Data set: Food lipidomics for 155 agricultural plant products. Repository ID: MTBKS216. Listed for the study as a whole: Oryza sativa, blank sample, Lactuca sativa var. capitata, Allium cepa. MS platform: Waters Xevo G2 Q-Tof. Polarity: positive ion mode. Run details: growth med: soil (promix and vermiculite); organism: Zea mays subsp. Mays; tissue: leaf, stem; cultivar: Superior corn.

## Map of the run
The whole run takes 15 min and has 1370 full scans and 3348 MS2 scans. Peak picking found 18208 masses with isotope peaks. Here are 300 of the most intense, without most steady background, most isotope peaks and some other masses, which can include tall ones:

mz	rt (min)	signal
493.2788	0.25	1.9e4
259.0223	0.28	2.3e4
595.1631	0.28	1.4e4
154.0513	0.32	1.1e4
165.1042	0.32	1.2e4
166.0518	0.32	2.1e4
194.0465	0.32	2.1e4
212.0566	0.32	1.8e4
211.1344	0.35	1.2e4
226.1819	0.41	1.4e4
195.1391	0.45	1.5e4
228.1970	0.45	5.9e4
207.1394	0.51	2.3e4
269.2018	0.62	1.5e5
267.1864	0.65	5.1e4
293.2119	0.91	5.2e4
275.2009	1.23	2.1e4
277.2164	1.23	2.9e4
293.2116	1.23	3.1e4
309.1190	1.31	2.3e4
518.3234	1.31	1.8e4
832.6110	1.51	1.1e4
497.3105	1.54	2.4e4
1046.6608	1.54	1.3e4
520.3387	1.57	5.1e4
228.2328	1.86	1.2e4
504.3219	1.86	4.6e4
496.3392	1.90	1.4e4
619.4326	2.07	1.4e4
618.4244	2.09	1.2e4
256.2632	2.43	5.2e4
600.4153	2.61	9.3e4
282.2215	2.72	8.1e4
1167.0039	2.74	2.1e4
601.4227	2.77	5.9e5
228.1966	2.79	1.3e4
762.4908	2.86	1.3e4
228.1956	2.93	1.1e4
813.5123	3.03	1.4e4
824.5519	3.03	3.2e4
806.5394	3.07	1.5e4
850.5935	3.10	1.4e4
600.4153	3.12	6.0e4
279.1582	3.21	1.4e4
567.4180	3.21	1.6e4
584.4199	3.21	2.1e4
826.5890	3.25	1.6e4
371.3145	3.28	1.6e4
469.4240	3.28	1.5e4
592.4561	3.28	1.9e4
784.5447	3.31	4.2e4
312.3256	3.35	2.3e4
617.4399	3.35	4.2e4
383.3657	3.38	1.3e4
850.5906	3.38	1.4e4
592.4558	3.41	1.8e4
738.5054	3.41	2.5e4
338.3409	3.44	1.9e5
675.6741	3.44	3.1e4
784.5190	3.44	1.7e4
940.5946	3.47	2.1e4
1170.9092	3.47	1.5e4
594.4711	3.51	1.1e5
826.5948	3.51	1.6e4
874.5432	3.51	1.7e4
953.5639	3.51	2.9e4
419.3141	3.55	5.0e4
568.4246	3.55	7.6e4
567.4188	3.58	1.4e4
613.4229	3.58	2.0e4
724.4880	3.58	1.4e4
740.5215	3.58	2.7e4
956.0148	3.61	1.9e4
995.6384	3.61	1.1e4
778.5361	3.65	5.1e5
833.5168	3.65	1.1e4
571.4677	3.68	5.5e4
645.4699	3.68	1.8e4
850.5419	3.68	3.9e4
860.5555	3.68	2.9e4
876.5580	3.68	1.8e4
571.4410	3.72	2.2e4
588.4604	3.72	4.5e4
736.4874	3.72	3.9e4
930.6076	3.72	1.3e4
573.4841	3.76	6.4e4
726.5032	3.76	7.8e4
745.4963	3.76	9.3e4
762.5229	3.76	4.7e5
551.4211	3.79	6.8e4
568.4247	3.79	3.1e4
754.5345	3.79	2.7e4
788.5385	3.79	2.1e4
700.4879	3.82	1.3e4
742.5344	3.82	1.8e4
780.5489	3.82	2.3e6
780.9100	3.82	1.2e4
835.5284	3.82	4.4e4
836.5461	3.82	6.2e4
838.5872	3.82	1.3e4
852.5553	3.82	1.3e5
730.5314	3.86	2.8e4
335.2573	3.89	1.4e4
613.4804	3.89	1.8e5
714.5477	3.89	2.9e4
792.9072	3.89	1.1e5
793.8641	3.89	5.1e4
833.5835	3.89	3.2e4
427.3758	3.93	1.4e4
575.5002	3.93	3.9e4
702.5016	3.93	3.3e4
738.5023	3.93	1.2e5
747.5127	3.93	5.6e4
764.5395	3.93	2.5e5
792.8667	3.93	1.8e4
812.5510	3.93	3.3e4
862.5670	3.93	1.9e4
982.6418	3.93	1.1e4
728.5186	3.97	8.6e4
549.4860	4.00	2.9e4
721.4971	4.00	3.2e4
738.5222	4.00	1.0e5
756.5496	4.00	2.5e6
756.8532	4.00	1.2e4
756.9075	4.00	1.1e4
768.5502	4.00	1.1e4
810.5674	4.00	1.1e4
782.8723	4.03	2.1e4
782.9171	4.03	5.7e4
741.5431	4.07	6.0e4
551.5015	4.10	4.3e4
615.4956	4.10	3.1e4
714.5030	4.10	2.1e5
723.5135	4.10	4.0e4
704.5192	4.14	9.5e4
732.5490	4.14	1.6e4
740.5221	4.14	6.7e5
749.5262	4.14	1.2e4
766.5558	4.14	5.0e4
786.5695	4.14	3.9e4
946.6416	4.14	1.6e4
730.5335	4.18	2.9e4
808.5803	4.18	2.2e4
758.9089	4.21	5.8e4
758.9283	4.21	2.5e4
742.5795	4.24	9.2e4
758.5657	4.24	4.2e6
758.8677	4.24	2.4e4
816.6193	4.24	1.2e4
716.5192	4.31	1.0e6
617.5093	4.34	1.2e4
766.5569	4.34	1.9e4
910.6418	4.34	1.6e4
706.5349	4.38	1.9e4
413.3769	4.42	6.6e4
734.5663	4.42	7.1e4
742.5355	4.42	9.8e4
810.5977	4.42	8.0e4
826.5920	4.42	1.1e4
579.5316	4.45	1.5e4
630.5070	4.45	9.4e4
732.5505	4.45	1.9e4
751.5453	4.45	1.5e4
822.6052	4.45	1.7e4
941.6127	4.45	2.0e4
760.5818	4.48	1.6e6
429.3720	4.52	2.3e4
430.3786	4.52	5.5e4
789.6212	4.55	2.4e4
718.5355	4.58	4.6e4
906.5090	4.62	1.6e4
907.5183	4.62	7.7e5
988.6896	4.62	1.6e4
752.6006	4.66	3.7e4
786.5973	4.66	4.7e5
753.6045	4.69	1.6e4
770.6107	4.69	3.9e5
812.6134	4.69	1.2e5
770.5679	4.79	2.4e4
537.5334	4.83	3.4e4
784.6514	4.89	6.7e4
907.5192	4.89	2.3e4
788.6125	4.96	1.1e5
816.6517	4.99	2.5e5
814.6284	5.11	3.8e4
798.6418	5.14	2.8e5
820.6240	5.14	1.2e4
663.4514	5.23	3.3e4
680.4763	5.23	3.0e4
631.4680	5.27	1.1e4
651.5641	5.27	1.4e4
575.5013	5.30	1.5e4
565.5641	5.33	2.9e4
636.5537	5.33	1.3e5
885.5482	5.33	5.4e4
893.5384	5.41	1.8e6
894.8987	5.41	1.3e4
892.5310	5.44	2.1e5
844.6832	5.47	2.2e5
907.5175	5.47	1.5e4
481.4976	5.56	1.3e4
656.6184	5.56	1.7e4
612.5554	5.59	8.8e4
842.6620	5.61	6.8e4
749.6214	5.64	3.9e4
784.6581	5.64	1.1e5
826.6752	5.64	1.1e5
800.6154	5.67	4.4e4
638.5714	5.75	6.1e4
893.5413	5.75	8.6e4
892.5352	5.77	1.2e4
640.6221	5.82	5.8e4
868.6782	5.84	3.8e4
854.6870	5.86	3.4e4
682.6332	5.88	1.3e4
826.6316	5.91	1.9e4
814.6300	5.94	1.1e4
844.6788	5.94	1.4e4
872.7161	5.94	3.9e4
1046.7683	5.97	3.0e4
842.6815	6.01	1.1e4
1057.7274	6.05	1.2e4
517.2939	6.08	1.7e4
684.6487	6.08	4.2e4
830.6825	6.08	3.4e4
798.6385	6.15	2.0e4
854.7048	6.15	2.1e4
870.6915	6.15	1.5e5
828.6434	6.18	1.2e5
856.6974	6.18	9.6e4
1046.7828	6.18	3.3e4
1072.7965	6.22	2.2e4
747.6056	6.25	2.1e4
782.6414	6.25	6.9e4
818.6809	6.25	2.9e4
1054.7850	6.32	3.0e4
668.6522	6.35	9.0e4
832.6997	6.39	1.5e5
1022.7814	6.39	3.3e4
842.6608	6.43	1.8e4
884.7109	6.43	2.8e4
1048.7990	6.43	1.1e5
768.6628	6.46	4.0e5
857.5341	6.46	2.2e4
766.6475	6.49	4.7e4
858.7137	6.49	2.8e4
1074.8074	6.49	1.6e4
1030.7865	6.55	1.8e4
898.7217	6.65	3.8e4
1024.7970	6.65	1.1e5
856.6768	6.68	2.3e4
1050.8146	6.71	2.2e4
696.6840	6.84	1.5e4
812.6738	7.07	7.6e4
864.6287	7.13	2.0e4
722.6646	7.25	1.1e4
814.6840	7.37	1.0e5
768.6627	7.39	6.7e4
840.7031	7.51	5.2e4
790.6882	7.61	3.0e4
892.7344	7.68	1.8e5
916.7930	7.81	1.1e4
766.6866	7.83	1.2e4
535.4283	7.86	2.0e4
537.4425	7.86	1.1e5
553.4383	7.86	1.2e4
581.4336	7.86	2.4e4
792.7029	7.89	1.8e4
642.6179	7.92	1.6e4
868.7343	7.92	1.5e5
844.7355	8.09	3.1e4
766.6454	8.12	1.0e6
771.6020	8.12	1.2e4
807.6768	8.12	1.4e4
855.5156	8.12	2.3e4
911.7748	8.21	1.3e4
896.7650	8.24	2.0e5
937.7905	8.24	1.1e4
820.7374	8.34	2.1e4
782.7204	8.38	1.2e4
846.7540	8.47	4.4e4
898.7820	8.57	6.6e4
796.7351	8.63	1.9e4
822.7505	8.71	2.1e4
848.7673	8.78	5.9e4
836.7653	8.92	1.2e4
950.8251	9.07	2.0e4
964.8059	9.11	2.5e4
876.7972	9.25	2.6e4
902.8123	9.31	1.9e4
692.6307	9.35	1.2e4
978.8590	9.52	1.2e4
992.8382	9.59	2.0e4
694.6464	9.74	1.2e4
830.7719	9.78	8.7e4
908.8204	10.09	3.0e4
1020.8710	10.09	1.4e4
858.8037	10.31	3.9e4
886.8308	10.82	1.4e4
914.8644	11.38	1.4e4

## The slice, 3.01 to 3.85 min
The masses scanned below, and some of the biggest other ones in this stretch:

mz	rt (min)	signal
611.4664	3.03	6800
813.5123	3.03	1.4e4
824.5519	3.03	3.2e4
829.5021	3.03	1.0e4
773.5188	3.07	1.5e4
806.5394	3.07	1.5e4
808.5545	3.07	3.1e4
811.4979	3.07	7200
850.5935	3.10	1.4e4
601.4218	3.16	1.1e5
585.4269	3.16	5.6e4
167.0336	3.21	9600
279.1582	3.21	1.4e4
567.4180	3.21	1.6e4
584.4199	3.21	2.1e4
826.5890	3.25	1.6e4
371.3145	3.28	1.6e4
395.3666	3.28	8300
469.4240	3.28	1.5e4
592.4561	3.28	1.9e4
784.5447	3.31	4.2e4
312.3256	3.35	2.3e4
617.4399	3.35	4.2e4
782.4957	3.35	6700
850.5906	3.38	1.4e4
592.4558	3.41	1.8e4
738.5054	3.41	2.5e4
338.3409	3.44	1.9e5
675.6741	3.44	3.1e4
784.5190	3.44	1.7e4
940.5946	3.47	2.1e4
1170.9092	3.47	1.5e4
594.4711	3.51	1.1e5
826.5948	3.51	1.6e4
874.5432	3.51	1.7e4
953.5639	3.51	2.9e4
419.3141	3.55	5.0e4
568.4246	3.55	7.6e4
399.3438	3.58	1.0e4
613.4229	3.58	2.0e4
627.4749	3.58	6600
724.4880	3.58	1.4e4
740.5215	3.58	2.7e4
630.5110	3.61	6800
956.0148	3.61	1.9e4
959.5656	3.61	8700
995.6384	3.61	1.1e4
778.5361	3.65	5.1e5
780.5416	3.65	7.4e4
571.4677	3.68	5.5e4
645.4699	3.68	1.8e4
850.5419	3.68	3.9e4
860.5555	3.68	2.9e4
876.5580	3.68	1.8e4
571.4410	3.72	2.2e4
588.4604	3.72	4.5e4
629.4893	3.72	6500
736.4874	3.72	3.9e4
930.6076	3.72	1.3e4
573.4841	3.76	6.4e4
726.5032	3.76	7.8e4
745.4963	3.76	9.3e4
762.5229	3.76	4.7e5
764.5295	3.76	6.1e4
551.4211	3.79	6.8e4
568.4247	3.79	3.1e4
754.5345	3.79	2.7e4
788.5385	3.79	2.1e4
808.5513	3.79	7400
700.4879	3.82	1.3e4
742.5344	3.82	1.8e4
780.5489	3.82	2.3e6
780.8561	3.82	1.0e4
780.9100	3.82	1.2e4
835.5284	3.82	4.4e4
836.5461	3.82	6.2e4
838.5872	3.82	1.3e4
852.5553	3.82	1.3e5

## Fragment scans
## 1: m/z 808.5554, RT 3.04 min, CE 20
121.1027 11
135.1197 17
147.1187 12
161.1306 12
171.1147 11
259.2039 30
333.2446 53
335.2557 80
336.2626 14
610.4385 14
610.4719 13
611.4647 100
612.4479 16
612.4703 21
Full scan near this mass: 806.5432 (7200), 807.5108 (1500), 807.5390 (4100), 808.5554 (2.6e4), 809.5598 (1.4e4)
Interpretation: Formula: undetermined. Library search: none.

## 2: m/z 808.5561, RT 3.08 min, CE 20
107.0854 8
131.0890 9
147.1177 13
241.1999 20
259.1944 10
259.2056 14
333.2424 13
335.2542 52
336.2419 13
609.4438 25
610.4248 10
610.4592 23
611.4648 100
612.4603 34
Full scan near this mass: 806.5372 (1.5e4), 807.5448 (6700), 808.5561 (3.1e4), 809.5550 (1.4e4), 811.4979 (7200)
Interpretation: Low-mass fragments fit 147.1177 C11H15+, 107.0854 C8H11+. Formula: undetermined. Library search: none.

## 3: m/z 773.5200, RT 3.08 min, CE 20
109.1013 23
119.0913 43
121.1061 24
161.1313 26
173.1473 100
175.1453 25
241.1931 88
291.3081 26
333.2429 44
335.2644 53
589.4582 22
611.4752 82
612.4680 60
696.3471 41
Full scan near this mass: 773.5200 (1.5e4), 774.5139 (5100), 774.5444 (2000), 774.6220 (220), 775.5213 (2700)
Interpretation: Low-mass fragments fit 109.1013 C8H13+. Formula: undetermined. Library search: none.

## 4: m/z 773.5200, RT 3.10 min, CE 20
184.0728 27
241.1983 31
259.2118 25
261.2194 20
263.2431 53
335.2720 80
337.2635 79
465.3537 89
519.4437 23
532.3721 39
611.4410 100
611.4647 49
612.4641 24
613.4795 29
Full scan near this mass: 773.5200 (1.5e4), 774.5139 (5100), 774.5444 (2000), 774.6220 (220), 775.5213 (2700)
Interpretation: Formula: undetermined. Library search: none.

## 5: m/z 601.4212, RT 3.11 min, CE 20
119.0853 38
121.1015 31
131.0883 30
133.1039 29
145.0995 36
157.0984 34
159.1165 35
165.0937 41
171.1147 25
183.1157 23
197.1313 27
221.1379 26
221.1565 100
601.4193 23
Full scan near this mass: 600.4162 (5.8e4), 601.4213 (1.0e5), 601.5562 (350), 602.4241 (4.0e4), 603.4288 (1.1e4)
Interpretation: Composition C40H57O4+; not identified further. This scan alone may not settle the call. Some main peaks are unassigned, so the spectrum may be mixed.

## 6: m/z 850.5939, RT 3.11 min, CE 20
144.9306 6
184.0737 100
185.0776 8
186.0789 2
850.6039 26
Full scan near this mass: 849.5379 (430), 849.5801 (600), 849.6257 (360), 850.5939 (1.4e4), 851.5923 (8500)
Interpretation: C48H85NO9P+; most likely C48H84NO9P as [M+H]+. No structure assigned. Estimated probability 0.78. Class: Glycerophospholipids. This scan alone may not settle the call.
Annotated peaks:
850.6039 C48H85NO9P+ (precursor)
184.0737 C5H15NO4P+

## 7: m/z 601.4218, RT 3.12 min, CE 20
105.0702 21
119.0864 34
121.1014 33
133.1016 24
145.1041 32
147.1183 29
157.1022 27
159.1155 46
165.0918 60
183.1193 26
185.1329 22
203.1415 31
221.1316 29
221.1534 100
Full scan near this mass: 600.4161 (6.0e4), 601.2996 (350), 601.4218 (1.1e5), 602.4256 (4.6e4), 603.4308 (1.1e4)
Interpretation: Composition C40H57O4+; not identified further.

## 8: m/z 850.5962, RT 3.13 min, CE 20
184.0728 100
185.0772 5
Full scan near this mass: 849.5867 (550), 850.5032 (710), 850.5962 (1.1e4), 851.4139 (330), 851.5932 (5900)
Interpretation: C48H85NO9P+; most likely C48H84NO9P as [M+H]+. No structure assigned. Estimated probability 0.78. Class: Glycerophospholipids. This scan alone may not settle the call.
Annotated peaks:
184.0728 C5H15NO4P+

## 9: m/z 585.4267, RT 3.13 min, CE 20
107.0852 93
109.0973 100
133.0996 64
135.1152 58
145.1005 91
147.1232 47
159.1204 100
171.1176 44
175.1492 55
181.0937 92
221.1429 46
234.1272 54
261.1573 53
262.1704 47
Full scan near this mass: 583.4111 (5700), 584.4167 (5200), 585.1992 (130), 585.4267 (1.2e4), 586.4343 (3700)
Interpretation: Composition C40H57O3+; not identified further. Some main peaks are unassigned, so the spectrum may be mixed.

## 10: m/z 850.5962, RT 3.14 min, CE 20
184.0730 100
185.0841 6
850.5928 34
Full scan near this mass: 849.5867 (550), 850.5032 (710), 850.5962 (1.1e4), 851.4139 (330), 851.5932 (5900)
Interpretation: C48H85NO9P+; most likely C48H84NO9P as [M+H]+. No structure assigned. Estimated probability 0.78. Class: Glycerophospholipids. This scan alone may not settle the call.
Annotated peaks:
850.5928 C48H85NO9P+ (precursor)
184.0730 C5H15NO4P+

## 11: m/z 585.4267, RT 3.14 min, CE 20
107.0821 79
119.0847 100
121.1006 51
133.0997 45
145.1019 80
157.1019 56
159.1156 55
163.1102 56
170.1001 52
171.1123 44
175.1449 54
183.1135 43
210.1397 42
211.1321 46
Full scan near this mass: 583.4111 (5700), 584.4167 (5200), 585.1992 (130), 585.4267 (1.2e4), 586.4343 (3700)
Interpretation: Composition C40H57O3+; not identified further. This scan alone may not settle the call.

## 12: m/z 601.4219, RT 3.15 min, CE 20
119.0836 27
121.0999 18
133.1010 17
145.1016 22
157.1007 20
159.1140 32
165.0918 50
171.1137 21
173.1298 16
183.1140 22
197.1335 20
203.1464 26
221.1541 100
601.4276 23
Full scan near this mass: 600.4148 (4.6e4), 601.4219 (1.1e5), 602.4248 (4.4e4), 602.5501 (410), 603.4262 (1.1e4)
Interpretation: Composition C40H57O4+; not identified further. This scan alone may not settle the call.

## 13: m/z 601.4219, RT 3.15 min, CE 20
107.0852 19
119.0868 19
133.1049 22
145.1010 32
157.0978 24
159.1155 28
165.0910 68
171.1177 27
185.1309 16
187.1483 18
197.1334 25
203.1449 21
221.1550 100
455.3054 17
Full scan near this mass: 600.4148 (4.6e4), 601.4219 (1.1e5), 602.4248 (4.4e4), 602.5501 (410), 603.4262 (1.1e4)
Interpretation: Composition C40H57O4+; not identified further.

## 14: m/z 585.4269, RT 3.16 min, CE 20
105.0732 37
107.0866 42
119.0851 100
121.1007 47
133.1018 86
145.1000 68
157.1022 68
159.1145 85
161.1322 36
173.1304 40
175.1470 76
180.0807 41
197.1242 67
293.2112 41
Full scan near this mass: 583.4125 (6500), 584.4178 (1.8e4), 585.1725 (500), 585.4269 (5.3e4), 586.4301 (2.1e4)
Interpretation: Composition C40H57O3+; not identified further. Some main peaks are unassigned, so the spectrum may be mixed.

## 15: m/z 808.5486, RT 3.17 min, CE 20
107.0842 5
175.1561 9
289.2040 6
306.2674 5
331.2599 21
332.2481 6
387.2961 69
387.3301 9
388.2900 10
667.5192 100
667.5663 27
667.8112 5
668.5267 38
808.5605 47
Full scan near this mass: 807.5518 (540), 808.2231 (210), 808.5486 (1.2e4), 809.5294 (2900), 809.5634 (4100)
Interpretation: Probably PE 40:6;O, C45H78NO9P, as [M+H]+. Estimated probability 0.79.
Annotated peaks:
668.5267 C42H70NO5+
667.5663 C44H75O4+
667.5192 C43H72O3P+

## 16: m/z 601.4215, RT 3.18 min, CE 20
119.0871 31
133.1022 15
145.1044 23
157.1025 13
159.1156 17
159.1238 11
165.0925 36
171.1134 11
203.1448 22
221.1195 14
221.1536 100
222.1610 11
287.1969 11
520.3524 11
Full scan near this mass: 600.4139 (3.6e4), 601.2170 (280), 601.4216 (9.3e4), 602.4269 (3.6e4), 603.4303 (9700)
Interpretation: Composition C40H57O4+; not identified further. This scan alone may not settle the call.

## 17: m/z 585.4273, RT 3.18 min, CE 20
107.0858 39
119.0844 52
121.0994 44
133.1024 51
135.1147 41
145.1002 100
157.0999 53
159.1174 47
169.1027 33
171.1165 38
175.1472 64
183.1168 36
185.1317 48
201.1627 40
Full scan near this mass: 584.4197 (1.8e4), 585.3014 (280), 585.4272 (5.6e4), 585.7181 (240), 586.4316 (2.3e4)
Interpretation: Composition C40H57O3+; not identified further. This scan alone may not settle the call.

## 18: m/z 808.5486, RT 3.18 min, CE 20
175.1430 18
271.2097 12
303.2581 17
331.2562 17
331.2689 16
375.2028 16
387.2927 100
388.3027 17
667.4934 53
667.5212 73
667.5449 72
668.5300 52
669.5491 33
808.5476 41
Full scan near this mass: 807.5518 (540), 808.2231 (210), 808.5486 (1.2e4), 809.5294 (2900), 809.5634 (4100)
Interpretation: Probably PE 40:6;O, C45H78NO9P, as [M+H]+. This scan alone may not settle the call. Estimated probability 0.76.
Annotated peaks:
808.5476 C45H79NO9P+ (precursor)
669.5491 C43H73O5+
668.5300 C43H73O3P+•
667.5449 C40H76O5P+
667.5212 C43H72O3P+
387.2927 C28H37N+•

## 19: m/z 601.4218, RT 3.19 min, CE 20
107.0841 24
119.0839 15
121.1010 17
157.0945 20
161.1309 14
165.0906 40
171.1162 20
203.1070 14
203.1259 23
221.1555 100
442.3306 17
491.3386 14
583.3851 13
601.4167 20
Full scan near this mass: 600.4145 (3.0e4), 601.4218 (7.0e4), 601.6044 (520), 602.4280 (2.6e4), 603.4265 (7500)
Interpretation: Composition C40H57O4+; not identified further. This scan alone may not settle the call.

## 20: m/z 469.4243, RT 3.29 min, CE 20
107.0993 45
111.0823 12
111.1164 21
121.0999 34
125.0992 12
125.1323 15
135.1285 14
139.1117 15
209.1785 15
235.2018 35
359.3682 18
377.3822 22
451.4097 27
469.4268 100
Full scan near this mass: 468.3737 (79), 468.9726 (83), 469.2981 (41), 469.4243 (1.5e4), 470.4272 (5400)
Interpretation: Low-mass fragments fit 125.1323 C9H17+, 111.1164 C8H15+. Formula: undetermined. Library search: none.

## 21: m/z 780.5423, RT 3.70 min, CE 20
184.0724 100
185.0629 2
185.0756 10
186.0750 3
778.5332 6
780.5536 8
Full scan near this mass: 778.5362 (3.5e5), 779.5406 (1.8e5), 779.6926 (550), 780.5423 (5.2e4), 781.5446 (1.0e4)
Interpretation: Probably PC 36:6, C44H76NO8P, as [M+H]+. What was isolated is the M+2 isotope of that ion. Estimated probability 0.77.

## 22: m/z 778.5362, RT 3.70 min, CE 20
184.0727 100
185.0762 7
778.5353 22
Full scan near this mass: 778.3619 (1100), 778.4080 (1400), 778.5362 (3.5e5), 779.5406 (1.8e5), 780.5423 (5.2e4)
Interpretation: C44H77NO8P+; most likely C44H76NO8P as [M+H]+. No structure assigned. Estimated probability 0.81. Class: Glycerophospholipids.
Annotated peaks:
778.5353 C44H77NO8P+ (precursor)
184.0727 C5H15NO4P+

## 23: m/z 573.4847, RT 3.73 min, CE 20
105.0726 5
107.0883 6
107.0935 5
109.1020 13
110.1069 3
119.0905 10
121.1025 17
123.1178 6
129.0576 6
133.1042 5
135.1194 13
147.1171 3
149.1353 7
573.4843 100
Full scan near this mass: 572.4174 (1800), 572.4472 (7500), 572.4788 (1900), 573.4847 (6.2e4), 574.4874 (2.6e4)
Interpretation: Tentative composition C37H65O4+.

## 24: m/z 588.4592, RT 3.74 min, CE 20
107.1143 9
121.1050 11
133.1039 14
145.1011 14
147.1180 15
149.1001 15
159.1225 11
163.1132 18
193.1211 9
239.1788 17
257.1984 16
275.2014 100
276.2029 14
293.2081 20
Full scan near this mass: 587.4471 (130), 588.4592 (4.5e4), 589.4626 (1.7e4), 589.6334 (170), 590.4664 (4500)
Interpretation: Low-mass fragments fit 145.1011 C11H13+. Formula: undetermined. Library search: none.

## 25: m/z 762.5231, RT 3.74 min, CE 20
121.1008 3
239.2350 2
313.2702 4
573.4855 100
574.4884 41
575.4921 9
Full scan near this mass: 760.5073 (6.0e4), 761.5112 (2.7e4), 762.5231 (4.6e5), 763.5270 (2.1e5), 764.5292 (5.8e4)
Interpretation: Lipid: PG 34:3 (C40H73O10P, [M+NH4]+).
Annotated peaks:
573.4855 C37H65O4+

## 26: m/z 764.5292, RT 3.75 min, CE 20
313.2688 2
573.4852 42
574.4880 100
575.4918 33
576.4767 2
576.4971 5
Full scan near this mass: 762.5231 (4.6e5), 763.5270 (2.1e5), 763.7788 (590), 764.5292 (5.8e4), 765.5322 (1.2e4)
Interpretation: Tentative composition C40H77NO10P+.

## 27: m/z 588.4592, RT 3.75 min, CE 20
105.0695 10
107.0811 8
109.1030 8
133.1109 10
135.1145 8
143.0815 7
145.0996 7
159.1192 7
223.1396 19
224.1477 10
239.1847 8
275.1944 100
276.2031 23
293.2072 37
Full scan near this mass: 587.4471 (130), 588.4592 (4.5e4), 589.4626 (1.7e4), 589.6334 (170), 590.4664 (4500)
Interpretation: Low-mass fragments fit 143.0815 C6H11N2O2+, 107.0811 C3H11N2O2+, 105.0695 C8H9+. Formula: undetermined. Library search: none.

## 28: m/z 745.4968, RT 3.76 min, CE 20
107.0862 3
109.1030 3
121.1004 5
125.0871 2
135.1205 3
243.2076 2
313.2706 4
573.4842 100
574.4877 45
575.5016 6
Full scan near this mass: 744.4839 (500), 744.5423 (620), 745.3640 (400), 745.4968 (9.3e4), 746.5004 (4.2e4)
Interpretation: Comes out with scan 25, and the two masses fit one molecule, C40H73O10P, as [M+NH4]+ there and [M+H]+ here. Going by this scan only: Ranked ion formulas (unconfirmed): C42H69N2O9+, score 0.10. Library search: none.

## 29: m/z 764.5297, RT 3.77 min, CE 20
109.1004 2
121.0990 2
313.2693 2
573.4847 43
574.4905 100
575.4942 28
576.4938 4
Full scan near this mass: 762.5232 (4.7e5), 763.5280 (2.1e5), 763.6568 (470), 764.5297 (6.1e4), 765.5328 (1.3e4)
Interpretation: Tentative composition C40H77NO10P+.

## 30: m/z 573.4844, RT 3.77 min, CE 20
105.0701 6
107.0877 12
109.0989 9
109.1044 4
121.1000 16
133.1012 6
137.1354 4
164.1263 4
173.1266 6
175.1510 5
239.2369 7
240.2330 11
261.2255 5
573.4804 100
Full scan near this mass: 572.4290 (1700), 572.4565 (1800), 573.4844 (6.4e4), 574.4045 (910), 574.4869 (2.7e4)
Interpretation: Elutes with scan 25, which has this ion among its fragments, so it may be a piece formed before the scan. Going by this scan only: Low-mass fragments fit 133.1012 C10H13+, 105.0701 C8H9+. Formula: undetermined. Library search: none.

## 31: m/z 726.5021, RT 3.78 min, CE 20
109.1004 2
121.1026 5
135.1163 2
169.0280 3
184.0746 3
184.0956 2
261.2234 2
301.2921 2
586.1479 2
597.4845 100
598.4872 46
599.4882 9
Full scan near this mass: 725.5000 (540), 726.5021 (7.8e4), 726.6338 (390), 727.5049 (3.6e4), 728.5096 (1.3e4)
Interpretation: Composition C40H73NO8P+; not identified further.

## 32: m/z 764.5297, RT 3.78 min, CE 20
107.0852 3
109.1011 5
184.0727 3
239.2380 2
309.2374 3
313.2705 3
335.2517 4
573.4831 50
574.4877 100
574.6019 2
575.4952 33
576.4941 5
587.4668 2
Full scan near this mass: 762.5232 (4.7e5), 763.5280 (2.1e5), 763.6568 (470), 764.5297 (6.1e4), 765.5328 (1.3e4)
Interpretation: Tentative composition C40H77NO10P+.

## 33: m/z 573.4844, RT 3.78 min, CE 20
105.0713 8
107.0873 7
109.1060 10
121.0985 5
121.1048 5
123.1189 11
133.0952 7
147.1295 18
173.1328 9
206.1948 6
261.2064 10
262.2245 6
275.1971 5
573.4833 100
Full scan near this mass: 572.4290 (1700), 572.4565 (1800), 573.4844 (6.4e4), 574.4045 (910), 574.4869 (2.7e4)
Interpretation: Appears at about the same time as scan 25, whose fragments include this mass, so it may be a piece formed before the scan. From this scan alone: Low-mass fragments fit 173.1328 C13H17+. Formula: undetermined. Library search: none.

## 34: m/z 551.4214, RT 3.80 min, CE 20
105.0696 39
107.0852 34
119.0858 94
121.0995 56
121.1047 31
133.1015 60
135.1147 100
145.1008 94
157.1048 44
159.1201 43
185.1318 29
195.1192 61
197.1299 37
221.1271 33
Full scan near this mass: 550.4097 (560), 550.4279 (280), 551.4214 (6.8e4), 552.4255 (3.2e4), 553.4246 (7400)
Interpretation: Tentative composition C40H55O+. Some main peaks are unassigned, so the spectrum may be mixed.

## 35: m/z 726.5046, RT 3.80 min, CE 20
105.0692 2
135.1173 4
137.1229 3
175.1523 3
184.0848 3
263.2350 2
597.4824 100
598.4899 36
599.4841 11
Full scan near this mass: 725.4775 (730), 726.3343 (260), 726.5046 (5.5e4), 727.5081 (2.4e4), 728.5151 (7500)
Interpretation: Tentatively CCC=CCC=CCC=CCCCCCCCC(=O)OC(COC(=O)CCCCCCCC=CCC=CCCCCC)COP(=O)(O)OC or a related isomer (C40H69O8P, [M+NH4]+). Estimated probability 0.64. Class: Glycerophospholipids.

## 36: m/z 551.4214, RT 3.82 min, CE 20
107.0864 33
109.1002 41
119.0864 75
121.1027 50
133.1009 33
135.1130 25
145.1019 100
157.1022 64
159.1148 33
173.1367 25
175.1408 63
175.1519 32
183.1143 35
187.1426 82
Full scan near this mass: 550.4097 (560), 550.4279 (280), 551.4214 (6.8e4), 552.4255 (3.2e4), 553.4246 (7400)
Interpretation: Tentative composition C40H55O+. Some main peaks are unassigned, so the spectrum may be mixed.

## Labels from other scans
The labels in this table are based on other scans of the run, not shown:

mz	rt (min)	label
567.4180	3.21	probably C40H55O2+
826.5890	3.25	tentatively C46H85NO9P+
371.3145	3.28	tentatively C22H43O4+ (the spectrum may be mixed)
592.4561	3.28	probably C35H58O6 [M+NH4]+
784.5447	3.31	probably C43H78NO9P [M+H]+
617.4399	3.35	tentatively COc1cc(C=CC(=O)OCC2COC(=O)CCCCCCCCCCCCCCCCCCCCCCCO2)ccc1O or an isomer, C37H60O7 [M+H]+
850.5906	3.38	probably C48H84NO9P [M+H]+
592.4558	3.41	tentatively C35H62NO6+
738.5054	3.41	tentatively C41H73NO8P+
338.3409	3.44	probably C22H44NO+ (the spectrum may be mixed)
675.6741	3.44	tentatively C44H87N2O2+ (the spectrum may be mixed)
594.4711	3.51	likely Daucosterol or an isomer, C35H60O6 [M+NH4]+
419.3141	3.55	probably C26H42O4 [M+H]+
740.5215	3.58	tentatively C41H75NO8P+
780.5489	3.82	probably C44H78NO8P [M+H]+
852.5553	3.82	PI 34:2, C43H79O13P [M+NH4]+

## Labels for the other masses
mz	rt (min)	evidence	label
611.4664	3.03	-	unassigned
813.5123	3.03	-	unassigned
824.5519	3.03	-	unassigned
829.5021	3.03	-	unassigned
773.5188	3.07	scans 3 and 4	unassigned
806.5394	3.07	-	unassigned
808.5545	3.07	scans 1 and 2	unassigned
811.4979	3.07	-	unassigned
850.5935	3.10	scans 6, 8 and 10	probably C48H84NO9P [M+H]+
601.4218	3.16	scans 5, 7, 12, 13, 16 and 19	probably C40H57O4+ (the spectrum may be mixed)
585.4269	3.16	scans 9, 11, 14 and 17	probably C40H57O3+ (the spectrum may be mixed)
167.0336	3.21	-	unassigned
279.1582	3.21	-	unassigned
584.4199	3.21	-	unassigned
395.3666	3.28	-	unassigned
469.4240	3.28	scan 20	unassigned
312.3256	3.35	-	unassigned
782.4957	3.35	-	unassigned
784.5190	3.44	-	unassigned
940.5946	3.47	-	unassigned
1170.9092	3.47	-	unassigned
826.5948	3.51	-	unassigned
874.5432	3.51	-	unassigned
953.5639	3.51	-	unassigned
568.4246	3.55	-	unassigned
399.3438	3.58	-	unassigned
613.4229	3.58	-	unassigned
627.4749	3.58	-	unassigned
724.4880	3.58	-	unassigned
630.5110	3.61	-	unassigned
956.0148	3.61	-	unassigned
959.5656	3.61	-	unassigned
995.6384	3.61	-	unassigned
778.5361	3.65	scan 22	probably C44H76NO8P [M+H]+
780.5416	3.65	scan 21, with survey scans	probably an isotope peak of 778.5361
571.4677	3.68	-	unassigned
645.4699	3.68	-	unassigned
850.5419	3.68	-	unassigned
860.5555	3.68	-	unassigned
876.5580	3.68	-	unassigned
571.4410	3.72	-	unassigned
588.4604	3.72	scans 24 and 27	unassigned
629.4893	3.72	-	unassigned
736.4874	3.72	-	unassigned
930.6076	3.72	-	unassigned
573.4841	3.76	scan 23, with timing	C37H65O4+, probably an in-source fragment of the molecule that gives 762.5229 (PG 34:3 or its isomer BMP)
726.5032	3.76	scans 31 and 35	tentatively CCC=CCC=CCC=CCCCCCCCC(=O)OC(COC(=O)CCCCCCCC=CCC=CCCCCC)COP(=O)(O)OC or an isomer, C40H69O8P [M+NH4]+
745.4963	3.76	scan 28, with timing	probably [M+H]+ of the molecule that gives 762.5229 (PG 34:3 or its isomer BMP)
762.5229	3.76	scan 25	PG 34:3 or its isomer BMP, C40H73O10P [M+NH4]+
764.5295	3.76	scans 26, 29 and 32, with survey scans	probably an isotope peak of 762.5229
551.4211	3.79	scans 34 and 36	tentatively C40H55O+ (the spectrum may be mixed)
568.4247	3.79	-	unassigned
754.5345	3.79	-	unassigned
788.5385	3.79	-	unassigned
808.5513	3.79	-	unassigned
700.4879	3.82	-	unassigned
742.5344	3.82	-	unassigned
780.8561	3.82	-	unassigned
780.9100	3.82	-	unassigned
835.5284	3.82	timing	probably [M+H]+ of the molecule that gives 852.5553 (PI 34:2)
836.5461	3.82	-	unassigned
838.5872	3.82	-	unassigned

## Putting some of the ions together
- At 3.76 min, 3 masses probably come from one molecule, PG 34:3 or its isomer BMP (C40H73O10P): 762.5229 [M+NH4]+, 745.4963 [M+H]+ and 573.4841 fragment.
- At 3.82 min, 2 masses probably come from one molecule, PI 34:2 (C43H79O13P): 852.5553 [M+NH4]+ and 835.5284 [M+H]+.